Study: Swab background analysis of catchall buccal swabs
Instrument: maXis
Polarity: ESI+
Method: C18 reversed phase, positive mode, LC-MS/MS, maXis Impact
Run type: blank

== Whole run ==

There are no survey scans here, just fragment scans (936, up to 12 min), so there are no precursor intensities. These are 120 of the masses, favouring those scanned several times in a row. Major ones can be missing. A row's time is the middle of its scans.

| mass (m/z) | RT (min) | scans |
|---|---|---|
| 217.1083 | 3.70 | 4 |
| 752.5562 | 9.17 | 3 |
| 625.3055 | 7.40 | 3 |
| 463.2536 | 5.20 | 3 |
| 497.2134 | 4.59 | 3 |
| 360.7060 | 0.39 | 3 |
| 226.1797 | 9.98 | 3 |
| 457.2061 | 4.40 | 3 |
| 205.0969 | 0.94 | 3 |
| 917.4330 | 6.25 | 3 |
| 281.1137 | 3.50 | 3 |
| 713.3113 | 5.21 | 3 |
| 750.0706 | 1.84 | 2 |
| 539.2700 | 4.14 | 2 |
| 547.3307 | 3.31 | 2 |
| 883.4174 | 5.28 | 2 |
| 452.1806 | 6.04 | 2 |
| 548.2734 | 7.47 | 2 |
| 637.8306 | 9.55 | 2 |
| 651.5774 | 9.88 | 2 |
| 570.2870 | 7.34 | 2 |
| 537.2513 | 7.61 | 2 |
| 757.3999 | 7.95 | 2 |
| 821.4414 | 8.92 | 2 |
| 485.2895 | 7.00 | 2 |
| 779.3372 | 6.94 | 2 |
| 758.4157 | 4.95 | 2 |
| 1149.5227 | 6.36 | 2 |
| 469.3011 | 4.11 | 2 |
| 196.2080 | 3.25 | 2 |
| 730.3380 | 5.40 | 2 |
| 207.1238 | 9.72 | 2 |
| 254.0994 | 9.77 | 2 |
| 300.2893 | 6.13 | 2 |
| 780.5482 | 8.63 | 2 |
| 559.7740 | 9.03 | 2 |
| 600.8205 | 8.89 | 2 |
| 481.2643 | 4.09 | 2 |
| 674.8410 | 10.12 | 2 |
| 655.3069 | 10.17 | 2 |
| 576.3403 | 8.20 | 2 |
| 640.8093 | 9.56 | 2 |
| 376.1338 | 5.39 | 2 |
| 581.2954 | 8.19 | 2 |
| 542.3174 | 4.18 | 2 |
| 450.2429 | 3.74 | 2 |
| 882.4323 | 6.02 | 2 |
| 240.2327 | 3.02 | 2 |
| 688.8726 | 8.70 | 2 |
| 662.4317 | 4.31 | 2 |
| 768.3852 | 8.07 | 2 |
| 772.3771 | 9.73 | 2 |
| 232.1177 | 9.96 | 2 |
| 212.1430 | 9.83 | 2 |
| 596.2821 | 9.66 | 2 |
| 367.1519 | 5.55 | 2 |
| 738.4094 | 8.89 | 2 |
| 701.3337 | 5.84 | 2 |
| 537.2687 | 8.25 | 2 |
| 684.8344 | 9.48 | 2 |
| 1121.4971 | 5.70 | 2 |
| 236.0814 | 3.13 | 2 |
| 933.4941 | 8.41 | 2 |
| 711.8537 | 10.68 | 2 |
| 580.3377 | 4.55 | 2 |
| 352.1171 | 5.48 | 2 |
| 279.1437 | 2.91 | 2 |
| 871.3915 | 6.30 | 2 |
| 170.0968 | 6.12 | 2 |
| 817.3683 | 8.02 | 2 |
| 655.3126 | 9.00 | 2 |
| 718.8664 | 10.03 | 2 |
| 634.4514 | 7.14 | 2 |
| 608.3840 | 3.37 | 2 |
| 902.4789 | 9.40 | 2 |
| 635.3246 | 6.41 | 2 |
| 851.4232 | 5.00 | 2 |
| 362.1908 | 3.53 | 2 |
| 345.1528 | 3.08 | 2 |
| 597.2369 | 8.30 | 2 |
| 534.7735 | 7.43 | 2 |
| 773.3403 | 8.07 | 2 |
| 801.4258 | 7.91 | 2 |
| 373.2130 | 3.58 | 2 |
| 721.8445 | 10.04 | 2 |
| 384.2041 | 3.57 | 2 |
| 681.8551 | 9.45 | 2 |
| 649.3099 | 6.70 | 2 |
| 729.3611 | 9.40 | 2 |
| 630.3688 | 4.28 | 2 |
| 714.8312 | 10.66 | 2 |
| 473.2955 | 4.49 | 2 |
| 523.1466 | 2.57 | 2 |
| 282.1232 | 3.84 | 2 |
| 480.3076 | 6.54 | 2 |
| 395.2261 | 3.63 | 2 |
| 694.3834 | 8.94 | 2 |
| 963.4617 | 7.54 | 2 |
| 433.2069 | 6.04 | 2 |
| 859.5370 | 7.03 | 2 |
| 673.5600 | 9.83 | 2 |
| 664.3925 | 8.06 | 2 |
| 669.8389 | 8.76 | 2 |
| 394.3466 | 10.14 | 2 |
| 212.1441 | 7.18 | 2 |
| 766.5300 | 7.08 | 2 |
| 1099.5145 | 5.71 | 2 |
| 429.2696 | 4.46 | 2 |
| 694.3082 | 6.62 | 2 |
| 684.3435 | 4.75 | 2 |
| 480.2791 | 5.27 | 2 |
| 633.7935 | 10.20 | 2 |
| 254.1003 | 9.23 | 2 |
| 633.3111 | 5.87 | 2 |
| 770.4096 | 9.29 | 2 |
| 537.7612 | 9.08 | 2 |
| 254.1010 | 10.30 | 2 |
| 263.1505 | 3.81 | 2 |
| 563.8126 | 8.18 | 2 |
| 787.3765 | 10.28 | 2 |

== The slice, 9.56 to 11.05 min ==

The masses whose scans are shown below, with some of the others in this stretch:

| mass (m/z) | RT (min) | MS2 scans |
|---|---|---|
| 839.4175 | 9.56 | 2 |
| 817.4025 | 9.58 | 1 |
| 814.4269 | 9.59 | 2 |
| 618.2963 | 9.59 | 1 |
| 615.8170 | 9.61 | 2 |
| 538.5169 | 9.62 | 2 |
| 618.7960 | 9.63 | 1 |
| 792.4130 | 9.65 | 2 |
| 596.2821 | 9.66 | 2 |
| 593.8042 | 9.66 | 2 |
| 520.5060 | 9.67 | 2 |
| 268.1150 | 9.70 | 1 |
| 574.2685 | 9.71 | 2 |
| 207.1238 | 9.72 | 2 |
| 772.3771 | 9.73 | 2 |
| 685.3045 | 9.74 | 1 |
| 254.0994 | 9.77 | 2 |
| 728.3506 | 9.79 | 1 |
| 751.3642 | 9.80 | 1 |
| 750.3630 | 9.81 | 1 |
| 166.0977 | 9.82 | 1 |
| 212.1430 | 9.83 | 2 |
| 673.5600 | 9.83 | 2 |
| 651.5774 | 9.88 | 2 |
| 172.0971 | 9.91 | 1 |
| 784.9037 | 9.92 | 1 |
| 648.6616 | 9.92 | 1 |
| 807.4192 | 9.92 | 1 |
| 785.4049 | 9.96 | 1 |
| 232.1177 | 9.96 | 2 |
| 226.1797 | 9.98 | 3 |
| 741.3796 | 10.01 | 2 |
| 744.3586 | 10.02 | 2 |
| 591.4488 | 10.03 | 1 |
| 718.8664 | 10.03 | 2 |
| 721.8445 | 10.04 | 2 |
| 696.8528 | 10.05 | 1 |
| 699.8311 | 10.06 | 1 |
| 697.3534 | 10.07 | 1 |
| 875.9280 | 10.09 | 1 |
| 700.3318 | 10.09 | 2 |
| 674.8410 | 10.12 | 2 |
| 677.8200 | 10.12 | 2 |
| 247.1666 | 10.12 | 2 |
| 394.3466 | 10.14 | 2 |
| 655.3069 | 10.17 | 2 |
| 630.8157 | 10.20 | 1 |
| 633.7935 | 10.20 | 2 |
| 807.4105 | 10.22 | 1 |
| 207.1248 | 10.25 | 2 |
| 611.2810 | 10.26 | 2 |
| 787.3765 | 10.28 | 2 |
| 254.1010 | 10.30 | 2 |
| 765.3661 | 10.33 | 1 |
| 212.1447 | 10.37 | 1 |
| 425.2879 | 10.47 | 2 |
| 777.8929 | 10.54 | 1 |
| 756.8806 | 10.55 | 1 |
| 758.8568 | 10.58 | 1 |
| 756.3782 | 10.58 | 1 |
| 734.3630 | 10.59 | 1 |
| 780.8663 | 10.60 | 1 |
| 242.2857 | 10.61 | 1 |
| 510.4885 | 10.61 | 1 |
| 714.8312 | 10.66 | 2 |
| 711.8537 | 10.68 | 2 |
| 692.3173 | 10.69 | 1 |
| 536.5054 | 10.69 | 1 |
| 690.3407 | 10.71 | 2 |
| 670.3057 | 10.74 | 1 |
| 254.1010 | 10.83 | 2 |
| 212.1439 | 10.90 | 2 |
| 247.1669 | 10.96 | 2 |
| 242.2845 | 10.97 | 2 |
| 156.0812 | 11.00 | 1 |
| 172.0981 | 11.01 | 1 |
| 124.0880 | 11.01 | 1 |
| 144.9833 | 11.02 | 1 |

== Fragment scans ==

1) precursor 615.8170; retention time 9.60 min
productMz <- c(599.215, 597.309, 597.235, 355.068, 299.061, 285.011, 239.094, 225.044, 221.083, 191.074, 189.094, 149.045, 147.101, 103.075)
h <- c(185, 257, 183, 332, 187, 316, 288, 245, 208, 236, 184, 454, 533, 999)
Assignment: Reads as siloxane background ion. A better scan would help confirm this. Confidence 0.93.

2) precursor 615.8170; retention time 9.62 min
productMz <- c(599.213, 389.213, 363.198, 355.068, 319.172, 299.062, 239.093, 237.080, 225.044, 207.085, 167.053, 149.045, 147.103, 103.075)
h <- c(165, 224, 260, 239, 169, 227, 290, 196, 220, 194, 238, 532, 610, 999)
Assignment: Reads as siloxane background ion. A better scan would help confirm this. Confidence 0.93.

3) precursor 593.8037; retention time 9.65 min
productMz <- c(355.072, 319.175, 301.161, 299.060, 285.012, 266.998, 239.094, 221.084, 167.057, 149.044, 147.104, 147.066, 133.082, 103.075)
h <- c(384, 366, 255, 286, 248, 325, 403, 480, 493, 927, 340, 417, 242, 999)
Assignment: Reads as siloxane background ion. A better scan would help confirm this. Confidence 0.93.

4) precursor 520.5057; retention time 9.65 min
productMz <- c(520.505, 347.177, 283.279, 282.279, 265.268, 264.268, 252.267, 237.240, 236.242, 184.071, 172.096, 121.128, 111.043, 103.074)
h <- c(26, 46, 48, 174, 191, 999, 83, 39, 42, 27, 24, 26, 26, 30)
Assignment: Fragments are those of a ceramide. Mass fits Cer 18:1;O2/16:0, C34H67NO3, as [M+H-H2O]+.
Peak formulas, by exact mass: m/z 252.267 C17H34N+ | m/z 264.268 C18H34N+ | m/z 282.279 C18H36NO+ | m/z 520.505 C34H66NO2+ (precursor)

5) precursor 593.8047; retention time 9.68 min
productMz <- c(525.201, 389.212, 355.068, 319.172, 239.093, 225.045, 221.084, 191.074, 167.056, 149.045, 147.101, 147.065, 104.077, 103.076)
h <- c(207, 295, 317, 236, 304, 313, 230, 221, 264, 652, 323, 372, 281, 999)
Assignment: Reads as siloxane background ion. A better scan would help confirm this. Confidence 0.93.

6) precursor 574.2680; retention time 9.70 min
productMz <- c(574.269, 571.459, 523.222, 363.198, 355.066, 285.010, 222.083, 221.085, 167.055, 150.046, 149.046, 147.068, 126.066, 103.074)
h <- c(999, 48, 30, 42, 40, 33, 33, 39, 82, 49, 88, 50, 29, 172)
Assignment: Reads as siloxane background ion. A better scan would help confirm this. Confidence 0.93.

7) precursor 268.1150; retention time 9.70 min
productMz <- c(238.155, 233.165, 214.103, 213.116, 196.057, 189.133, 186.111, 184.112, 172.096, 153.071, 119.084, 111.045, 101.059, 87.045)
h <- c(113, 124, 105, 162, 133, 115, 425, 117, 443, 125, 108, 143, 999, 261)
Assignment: Low-mass fragments fit 87.045 C4H7O2+. Formula candidates: C13H18NO5+ 0.11.

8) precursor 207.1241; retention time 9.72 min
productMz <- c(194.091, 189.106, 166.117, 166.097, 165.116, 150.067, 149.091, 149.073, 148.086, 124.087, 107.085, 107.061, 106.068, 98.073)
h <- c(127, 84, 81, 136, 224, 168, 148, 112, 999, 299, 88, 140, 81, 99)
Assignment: Best ion formula, uncertain: C10H15N4O+. A better scan would help confirm this. Confidence 0.72.
Peak formulas, by exact mass: m/z 107.061 C6H7N2+ | m/z 107.085 C8H11+ | m/z 124.087 C6H10N3+ | m/z 148.086 C8H10N3+ | m/z 149.073 C8H9N2O+ | m/z 150.067 C7H8N3O+ | m/z 166.097 C8H12N3O+

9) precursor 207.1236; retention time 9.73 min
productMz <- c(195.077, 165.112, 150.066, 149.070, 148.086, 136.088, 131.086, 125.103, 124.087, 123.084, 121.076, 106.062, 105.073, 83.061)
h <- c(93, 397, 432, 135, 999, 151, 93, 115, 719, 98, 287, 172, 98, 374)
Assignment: Best ion formula, uncertain: C10H15N4O+. Confidence 0.59.
Peak formulas, by exact mass: m/z 83.061 C4H7N2+ | m/z 121.076 C7H9N2+ | m/z 124.087 C6H10N3+ | m/z 136.088 C7H10N3+ | m/z 148.086 C8H10N3+ | m/z 149.070 C8H9N2O+ | m/z 150.066 C7H8N3O+ | m/z 165.112 C8H13N4+

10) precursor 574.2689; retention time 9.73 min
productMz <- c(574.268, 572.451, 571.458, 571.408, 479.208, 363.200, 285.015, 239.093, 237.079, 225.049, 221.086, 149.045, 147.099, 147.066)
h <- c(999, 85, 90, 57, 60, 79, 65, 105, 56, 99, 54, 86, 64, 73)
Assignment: Reads as siloxane background ion. A better scan would help confirm this. Confidence 0.93.

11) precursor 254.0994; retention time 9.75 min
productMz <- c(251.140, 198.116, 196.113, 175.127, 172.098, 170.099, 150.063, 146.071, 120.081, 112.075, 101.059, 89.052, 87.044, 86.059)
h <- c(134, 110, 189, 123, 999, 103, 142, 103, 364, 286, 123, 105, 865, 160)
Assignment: Low-mass fragments fit 87.044 C4H7O2+, 86.059 C4H8NO+. Formula candidates: C12H16NO5+ 0.15.

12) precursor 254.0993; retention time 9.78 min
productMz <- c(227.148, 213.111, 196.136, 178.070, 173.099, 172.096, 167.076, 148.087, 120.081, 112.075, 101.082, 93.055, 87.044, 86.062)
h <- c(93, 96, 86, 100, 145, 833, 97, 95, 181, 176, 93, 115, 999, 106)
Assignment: Low-mass fragments fit 87.044 C4H7O2+, 86.062 C4H8NO+. Formula candidates: C12H16NO5+ 0.26.

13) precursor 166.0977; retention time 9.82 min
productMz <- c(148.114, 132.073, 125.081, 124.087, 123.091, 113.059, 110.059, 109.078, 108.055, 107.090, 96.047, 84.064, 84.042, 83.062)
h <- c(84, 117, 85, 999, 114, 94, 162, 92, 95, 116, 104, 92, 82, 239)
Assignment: Best ion formula, uncertain: C8H12N3O+. A better scan would help confirm this. Confidence 0.68.
Peak formulas, by exact mass: m/z 83.062 C4H7N2+ | m/z 108.055 C5H6N3+ | m/z 110.059 C6H8NO+ | m/z 123.091 C7H11N2+ | m/z 124.087 C6H10N3+

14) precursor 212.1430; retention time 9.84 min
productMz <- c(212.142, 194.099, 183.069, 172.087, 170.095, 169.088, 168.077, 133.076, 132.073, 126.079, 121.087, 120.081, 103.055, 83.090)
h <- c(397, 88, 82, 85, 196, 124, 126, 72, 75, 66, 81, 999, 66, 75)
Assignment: Likely formula C15H17N ([M+H]+, ion C15H18N+). Confidence 0.83.
Peak formulas, by exact mass: m/z 103.055 C8H7+ | m/z 120.081 C8H10N+ | m/z 170.095 C12H12N+ | m/z 212.142 C15H18N+ (precursor)

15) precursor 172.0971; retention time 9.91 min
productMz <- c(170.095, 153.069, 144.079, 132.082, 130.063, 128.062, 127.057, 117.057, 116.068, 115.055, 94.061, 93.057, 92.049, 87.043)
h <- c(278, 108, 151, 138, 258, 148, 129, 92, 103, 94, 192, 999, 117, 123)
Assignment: Best ion formula, uncertain: C8H14NO3+. A better scan would help confirm this. Confidence 0.85.
Peak formulas, by exact mass: m/z 87.043 C4H7O2+ | m/z 92.049 C6H6N+

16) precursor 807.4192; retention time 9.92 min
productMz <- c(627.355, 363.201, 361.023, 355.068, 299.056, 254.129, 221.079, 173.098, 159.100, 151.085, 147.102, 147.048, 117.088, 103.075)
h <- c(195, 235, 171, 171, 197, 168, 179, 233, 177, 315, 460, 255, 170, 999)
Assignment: Precursor loses C6H12O6 to 627.355.

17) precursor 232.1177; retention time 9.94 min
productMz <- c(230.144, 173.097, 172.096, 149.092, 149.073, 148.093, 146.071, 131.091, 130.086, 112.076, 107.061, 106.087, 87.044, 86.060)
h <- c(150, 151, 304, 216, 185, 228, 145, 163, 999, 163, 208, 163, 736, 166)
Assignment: Best ion formula, uncertain: C10H18NO5+. Confidence 0.83. Class: Carboxylic acids and derivatives.
Chance of each structure for C10H17NO5 [M+H]+: 2-[acetyl(2-acetyloxyethyl)amino]ethyl acetate, CC(=O)OCCN(CCOC(C)=O)C(C)=O (0.38) | other (0.62)
Peak formulas, by exact mass: m/z 86.060 C4H8NO+ | m/z 87.044 C4H7O2+ | m/z 106.087 C4H12NO2+ | m/z 112.076 C6H10NO+ | m/z 130.086 C6H12NO2+ | m/z 172.096 C8H14NO3+

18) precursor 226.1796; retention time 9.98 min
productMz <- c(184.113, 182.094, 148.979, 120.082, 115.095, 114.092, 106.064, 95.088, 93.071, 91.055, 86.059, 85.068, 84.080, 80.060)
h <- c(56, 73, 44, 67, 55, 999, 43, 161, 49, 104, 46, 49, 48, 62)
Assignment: Best ion formula, uncertain: C13H24NO2+. Confidence 0.59.
Peak formulas, by exact mass: m/z 84.080 C5H10N+ | m/z 86.059 C4H8NO+ | m/z 91.055 C7H7+ | m/z 93.071 C7H9+ | m/z 106.064 C7H8N+ | m/z 114.092 C6H12NO+ | m/z 120.082 C8H10N+

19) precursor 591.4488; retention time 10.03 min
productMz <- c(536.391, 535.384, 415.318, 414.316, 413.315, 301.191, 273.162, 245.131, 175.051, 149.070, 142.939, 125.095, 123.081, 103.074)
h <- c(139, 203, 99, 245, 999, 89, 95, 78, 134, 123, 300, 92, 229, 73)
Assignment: Likely formula C38H58N2O3 ([M+H]+, ion C38H59N2O3+). Confidence 0.72.
Peak formulas, by exact mass: m/z 123.081 C8H11O+ | m/z 125.095 C8H13O+ | m/z 149.070 C8H9N2O+ | m/z 175.051 C9H7N2O2+ | m/z 301.191 C18H25N2O2+ | m/z 413.315 C26H41N2O2+

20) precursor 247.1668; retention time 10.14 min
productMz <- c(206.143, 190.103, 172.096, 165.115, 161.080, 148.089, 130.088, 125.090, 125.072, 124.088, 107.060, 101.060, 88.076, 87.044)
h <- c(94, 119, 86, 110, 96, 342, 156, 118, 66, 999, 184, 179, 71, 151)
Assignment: Best ion formula, uncertain: C16H23O2+. A better scan would help confirm this. Confidence 0.76.
Peak formulas, by exact mass: m/z 87.044 C4H7O2+ | m/z 101.060 C5H9O2+

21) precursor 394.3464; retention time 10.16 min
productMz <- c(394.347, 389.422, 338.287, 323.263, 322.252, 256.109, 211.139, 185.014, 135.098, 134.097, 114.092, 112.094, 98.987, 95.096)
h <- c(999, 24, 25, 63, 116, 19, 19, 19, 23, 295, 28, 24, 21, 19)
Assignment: Likely formula C28H43N ([M+H]+, ion C28H44N+). Confidence 0.98. Class: Benzene and substituted derivatives.
Peak formulas, by exact mass: m/z 134.097 C9H12N+ | m/z 322.252 C23H32N+ | m/z 338.287 C24H36N+ | m/z 394.347 C28H44N+ (precursor)

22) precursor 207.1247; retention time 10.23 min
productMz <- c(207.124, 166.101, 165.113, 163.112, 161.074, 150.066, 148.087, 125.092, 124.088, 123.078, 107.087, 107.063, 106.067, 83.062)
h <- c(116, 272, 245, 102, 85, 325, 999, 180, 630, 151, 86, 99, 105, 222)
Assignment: Best ion formula, uncertain: C10H15N4O+. A better scan would help confirm this. Confidence 0.71.
Peak formulas, by exact mass: m/z 83.062 C4H7N2+ | m/z 106.067 C7H8N+ | m/z 107.087 C8H11+ | m/z 148.087 C8H10N3+ | m/z 150.066 C7H8N3O+ | m/z 165.113 C8H13N4+ | m/z 207.124 C10H15N4O+ (precursor)

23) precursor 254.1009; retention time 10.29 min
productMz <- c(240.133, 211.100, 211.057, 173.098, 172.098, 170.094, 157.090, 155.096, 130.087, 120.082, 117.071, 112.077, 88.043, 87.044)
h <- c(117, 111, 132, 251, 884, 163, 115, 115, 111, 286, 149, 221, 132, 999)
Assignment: Best ion formula, uncertain: C10H17NNaO5+. Another ion of the same compound would help confirm this. Confidence 0.59.
Peak formulas, by exact mass: m/z 87.044 C4H7O2+ | m/z 112.077 C6H10NO+ | m/z 117.071 C9H9+ | m/z 120.082 C8H10N+ | m/z 130.087 C6H12NO2+ | m/z 172.098 C8H14NO3+ | m/z 211.057 C8H12NaO5+

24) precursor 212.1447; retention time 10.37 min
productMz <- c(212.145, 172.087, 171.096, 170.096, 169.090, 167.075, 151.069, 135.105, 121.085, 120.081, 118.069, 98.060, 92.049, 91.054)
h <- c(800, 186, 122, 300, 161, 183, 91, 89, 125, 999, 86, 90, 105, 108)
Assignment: Best ion formula, uncertain: C15H18N+. Confidence 0.60.
Chance of each structure: N-phenyl-4-propan-2-ylaniline, CC(C)c1ccc(Nc2ccccc2)cc1 as [M+H]+ (0.20) | benzyl-dimethyl-phenylazanium, C[N+](C)(Cc1ccccc1)c1ccccc1 as [M]+ (0.03) | other (0.77)
Peak formulas, by exact mass: m/z 91.054 C7H7+ | m/z 92.049 C6H6N+ | m/z 120.081 C8H10N+ | m/z 170.096 C12H12N+ | m/z 212.145 C15H18N+ (precursor)

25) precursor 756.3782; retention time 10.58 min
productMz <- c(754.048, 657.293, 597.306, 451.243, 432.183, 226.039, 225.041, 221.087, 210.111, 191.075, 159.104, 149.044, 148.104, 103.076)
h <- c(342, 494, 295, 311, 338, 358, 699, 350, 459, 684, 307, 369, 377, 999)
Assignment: Level 4: C40H47F2N9O4 | [M+H]+.
Peak formulas, by exact mass: m/z 103.076 C5H11O2+ | m/z 159.104 C6H12FN4+

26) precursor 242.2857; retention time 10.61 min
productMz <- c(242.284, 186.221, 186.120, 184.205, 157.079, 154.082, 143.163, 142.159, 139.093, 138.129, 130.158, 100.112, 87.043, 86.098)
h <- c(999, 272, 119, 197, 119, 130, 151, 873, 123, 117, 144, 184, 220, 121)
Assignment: Tentatively Tetrabutylammonium, CCCC[N+](CCCC)(CCCC)CCCC (C16H36N, [M]+).

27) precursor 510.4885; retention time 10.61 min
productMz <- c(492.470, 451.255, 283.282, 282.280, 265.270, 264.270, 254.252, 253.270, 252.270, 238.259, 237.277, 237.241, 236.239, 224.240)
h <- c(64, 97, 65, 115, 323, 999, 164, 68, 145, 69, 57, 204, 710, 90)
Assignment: Cer 32:1;O2, C32H63NO3, [M+H]+; ceramide by its class-specific fragments.
Peak formulas, by exact mass: m/z 224.240 C15H30N+ | m/z 236.239 C16H30N+ | m/z 252.270 C17H34N+ | m/z 264.270 C18H34N+ | m/z 282.280 C18H36NO+

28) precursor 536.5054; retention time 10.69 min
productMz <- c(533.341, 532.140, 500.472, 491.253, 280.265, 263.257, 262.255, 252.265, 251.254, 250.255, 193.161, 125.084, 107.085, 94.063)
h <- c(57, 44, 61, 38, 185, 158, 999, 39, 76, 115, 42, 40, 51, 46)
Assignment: Tentatively the lipid Cer 34:2;O2 (C34H65NO3, [M+H]+). Confidence 0.58.
Peak formulas, by exact mass: m/z 107.085 C8H11+ | m/z 250.255 C17H32N+ | m/z 262.255 C18H32N+ | m/z 280.265 C18H34NO+

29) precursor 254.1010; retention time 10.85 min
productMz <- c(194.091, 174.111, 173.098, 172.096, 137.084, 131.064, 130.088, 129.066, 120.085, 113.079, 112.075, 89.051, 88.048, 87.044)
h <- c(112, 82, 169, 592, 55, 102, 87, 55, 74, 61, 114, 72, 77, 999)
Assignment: Likely formula C10H17NO5 ([M+Na]+, ion C10H17NNaO5+). Confidence 0.71. Class: Carboxylic acids and derivatives. A better scan would help confirm this.
Chance of each structure for C10H17NO5 [M+Na]+: 2-[acetyl(2-acetyloxyethyl)amino]ethyl acetate, CC(=O)OCCN(CCOC(C)=O)C(C)=O (0.32) | other (0.68)
Peak formulas, by exact mass: m/z 87.044 C4H7O2+ | m/z 130.088 C6H12NO2+ | m/z 174.111 C8H16NO3+

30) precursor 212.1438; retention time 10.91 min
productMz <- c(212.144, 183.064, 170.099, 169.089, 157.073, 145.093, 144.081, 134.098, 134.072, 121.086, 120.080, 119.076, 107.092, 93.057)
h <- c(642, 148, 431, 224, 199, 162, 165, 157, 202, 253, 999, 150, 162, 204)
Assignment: Likely formula C15H17N ([M+H]+, ion C15H18N+). Much of the strong signal is not assigned to this ion.

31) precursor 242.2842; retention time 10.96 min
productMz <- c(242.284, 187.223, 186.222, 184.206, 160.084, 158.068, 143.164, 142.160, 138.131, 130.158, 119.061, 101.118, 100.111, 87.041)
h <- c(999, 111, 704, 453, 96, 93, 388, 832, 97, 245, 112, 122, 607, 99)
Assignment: Ion formula C16H36N+; adduct and structure open. Confidence 0.99. Class: Organonitrogen compounds.
Peak formulas, by exact mass: m/z 100.111 C6H14N+ | m/z 130.158 C8H20N+ | m/z 142.160 C9H20N+ | m/z 184.206 C12H26N+ | m/z 186.222 C12H28N+ | m/z 242.284 C16H36N+ (precursor)

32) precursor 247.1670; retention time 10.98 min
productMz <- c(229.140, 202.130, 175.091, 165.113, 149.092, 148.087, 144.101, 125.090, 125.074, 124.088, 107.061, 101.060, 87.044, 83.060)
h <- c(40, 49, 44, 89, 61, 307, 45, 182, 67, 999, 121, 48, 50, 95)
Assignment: The ion at 124.088 would be the monomer if this is a proton-bound dimer. Low-mass fragments fit 87.044 C4H7O2+. Formula candidates: C16H23O2+ 0.23.

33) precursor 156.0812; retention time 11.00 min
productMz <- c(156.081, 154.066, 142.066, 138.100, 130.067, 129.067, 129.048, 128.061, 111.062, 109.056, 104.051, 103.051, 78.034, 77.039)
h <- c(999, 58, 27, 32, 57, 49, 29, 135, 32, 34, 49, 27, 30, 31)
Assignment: Likely formula C11H9N ([M+H]+, ion C11H10N+).

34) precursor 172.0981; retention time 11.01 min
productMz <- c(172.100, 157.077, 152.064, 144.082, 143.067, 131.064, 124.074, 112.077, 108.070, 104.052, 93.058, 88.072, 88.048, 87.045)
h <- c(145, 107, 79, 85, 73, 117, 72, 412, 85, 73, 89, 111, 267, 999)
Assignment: Likely formula C8H13NO3 ([M+H]+, ion C8H14NO3+). A better scan would help confirm this. Confidence 0.77.
Peak formulas, by exact mass: m/z 87.045 C4H7O2+ | m/z 104.052 C7H6N+ | m/z 112.077 C6H10NO+ | m/z 124.074 C7H10NO+

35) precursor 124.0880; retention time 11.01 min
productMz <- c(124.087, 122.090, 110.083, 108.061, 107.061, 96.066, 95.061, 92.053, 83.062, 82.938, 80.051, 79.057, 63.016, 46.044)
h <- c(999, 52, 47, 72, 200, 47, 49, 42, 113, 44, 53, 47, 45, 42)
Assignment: Best ion formula, uncertain: C6H10N3+. A better scan would help confirm this.

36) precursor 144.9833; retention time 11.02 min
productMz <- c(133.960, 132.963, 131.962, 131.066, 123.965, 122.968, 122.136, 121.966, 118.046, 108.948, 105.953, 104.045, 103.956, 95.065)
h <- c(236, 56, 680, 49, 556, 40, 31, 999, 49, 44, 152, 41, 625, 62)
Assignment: Reads as inorganic or metal-containing ion. Confidence 0.80.

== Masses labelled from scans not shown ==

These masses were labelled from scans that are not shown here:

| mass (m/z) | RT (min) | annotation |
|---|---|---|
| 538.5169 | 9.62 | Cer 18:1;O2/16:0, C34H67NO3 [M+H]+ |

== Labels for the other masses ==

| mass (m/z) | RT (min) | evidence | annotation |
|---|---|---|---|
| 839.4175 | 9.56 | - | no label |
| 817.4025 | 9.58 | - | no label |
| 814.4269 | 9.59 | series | likely an ethoxylated polymer, in a series with steps of C2H4O |
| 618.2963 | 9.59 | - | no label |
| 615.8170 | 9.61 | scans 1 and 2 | probably a siloxane background ion |
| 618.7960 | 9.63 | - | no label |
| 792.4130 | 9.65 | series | likely an ethoxylated polymer, in a series with steps of C2H4O |
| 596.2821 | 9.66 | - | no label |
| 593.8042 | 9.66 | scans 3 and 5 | probably a siloxane background ion |
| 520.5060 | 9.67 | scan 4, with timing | probably [M+H-H2O]+ of the molecule that gives 538.5169 (Cer 18:1;O2/16:0) |
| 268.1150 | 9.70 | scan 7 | no label |
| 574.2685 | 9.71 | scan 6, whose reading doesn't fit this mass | no label |
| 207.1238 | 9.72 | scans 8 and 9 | tentatively C10H15N4O+ |
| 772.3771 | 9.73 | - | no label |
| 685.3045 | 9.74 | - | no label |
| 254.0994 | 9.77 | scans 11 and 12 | no label |
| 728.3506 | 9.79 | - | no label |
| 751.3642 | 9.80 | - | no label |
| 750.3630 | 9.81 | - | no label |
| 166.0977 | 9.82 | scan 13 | tentatively C8H12N3O+ |
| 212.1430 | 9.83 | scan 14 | probably C15H17N [M+H]+ |
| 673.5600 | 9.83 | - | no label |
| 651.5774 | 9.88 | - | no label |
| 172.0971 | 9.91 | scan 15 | tentatively C8H14NO3+ |
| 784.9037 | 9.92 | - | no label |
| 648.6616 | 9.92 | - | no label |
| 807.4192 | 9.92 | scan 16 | no label |
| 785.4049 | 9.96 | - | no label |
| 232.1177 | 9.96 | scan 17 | tentatively C10H18NO5+ |
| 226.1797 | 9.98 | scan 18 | tentatively C13H24NO2+ |
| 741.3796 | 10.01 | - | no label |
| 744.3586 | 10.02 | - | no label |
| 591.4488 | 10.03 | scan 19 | probably C38H58N2O3 [M+H]+ |
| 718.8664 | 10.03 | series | likely an ethoxylated polymer, in a series with steps of C2H4O |
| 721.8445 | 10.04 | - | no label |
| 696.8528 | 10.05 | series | likely an ethoxylated polymer, in a series with steps of C2H4O |
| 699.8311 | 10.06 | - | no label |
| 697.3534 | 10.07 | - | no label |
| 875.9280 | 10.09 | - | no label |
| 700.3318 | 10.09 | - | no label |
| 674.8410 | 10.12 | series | likely an ethoxylated polymer, in a series with steps of C2H4O |
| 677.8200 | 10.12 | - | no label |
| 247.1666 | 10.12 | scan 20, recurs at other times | tentatively C16H23O2+ (perhaps background, or a peak's tail) |
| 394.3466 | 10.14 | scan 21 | probably C28H43N [M+H]+ |
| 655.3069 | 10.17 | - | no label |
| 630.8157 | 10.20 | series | likely an ethoxylated polymer, in a series with steps of C2H4O |
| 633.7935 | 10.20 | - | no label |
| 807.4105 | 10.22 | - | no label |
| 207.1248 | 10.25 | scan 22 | tentatively C10H15N4O+ |
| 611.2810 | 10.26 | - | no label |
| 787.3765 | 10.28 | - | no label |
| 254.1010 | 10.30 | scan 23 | tentatively C10H17NNaO5+ |
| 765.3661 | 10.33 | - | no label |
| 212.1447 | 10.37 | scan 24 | tentatively C15H18N+ |
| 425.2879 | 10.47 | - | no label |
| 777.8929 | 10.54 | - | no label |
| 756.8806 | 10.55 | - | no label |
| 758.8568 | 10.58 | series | likely an ethoxylated polymer, in a series with steps of C2H4O |
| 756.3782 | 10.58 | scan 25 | probably C40H47F2N9O4 [M+H]+ |
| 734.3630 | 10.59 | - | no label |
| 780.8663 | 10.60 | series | likely an ethoxylated polymer, in a series with steps of C2H4O |
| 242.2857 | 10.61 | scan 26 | tentatively Tetrabutylammonium, C16H36N [M]+, usually a lab contaminant |
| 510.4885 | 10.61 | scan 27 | Cer 32:1;O2, C32H63NO3 [M+H]+ |
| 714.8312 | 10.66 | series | likely an ethoxylated polymer, in a series with steps of C2H4O |
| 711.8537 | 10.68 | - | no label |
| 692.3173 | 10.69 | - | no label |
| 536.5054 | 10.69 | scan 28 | tentatively Cer 34:2;O2, C34H65NO3 [M+H]+ |
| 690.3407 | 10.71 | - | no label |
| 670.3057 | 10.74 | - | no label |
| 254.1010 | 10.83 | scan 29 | probably C10H17NO5 [M+Na]+ |
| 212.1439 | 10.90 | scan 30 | probably C15H17N [M+H]+ (the spectrum may be mixed) |
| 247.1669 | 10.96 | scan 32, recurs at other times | no label (perhaps background, or a peak's tail) |
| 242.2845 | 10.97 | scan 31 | C16H36N+ |
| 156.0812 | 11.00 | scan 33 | probably C11H9N [M+H]+ |
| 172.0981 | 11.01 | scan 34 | probably C8H13NO3 [M+H]+ |
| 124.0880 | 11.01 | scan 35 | tentatively C6H10N3+ |
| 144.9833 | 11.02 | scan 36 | probably an inorganic or metal-containing ion |

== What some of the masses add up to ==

- At 9.62 min, 2 masses probably come from one molecule, Cer 18:1;O2/16:0 (C34H67NO3): 538.5169 [M+H]+ and 520.5060 [M+H-H2O]+.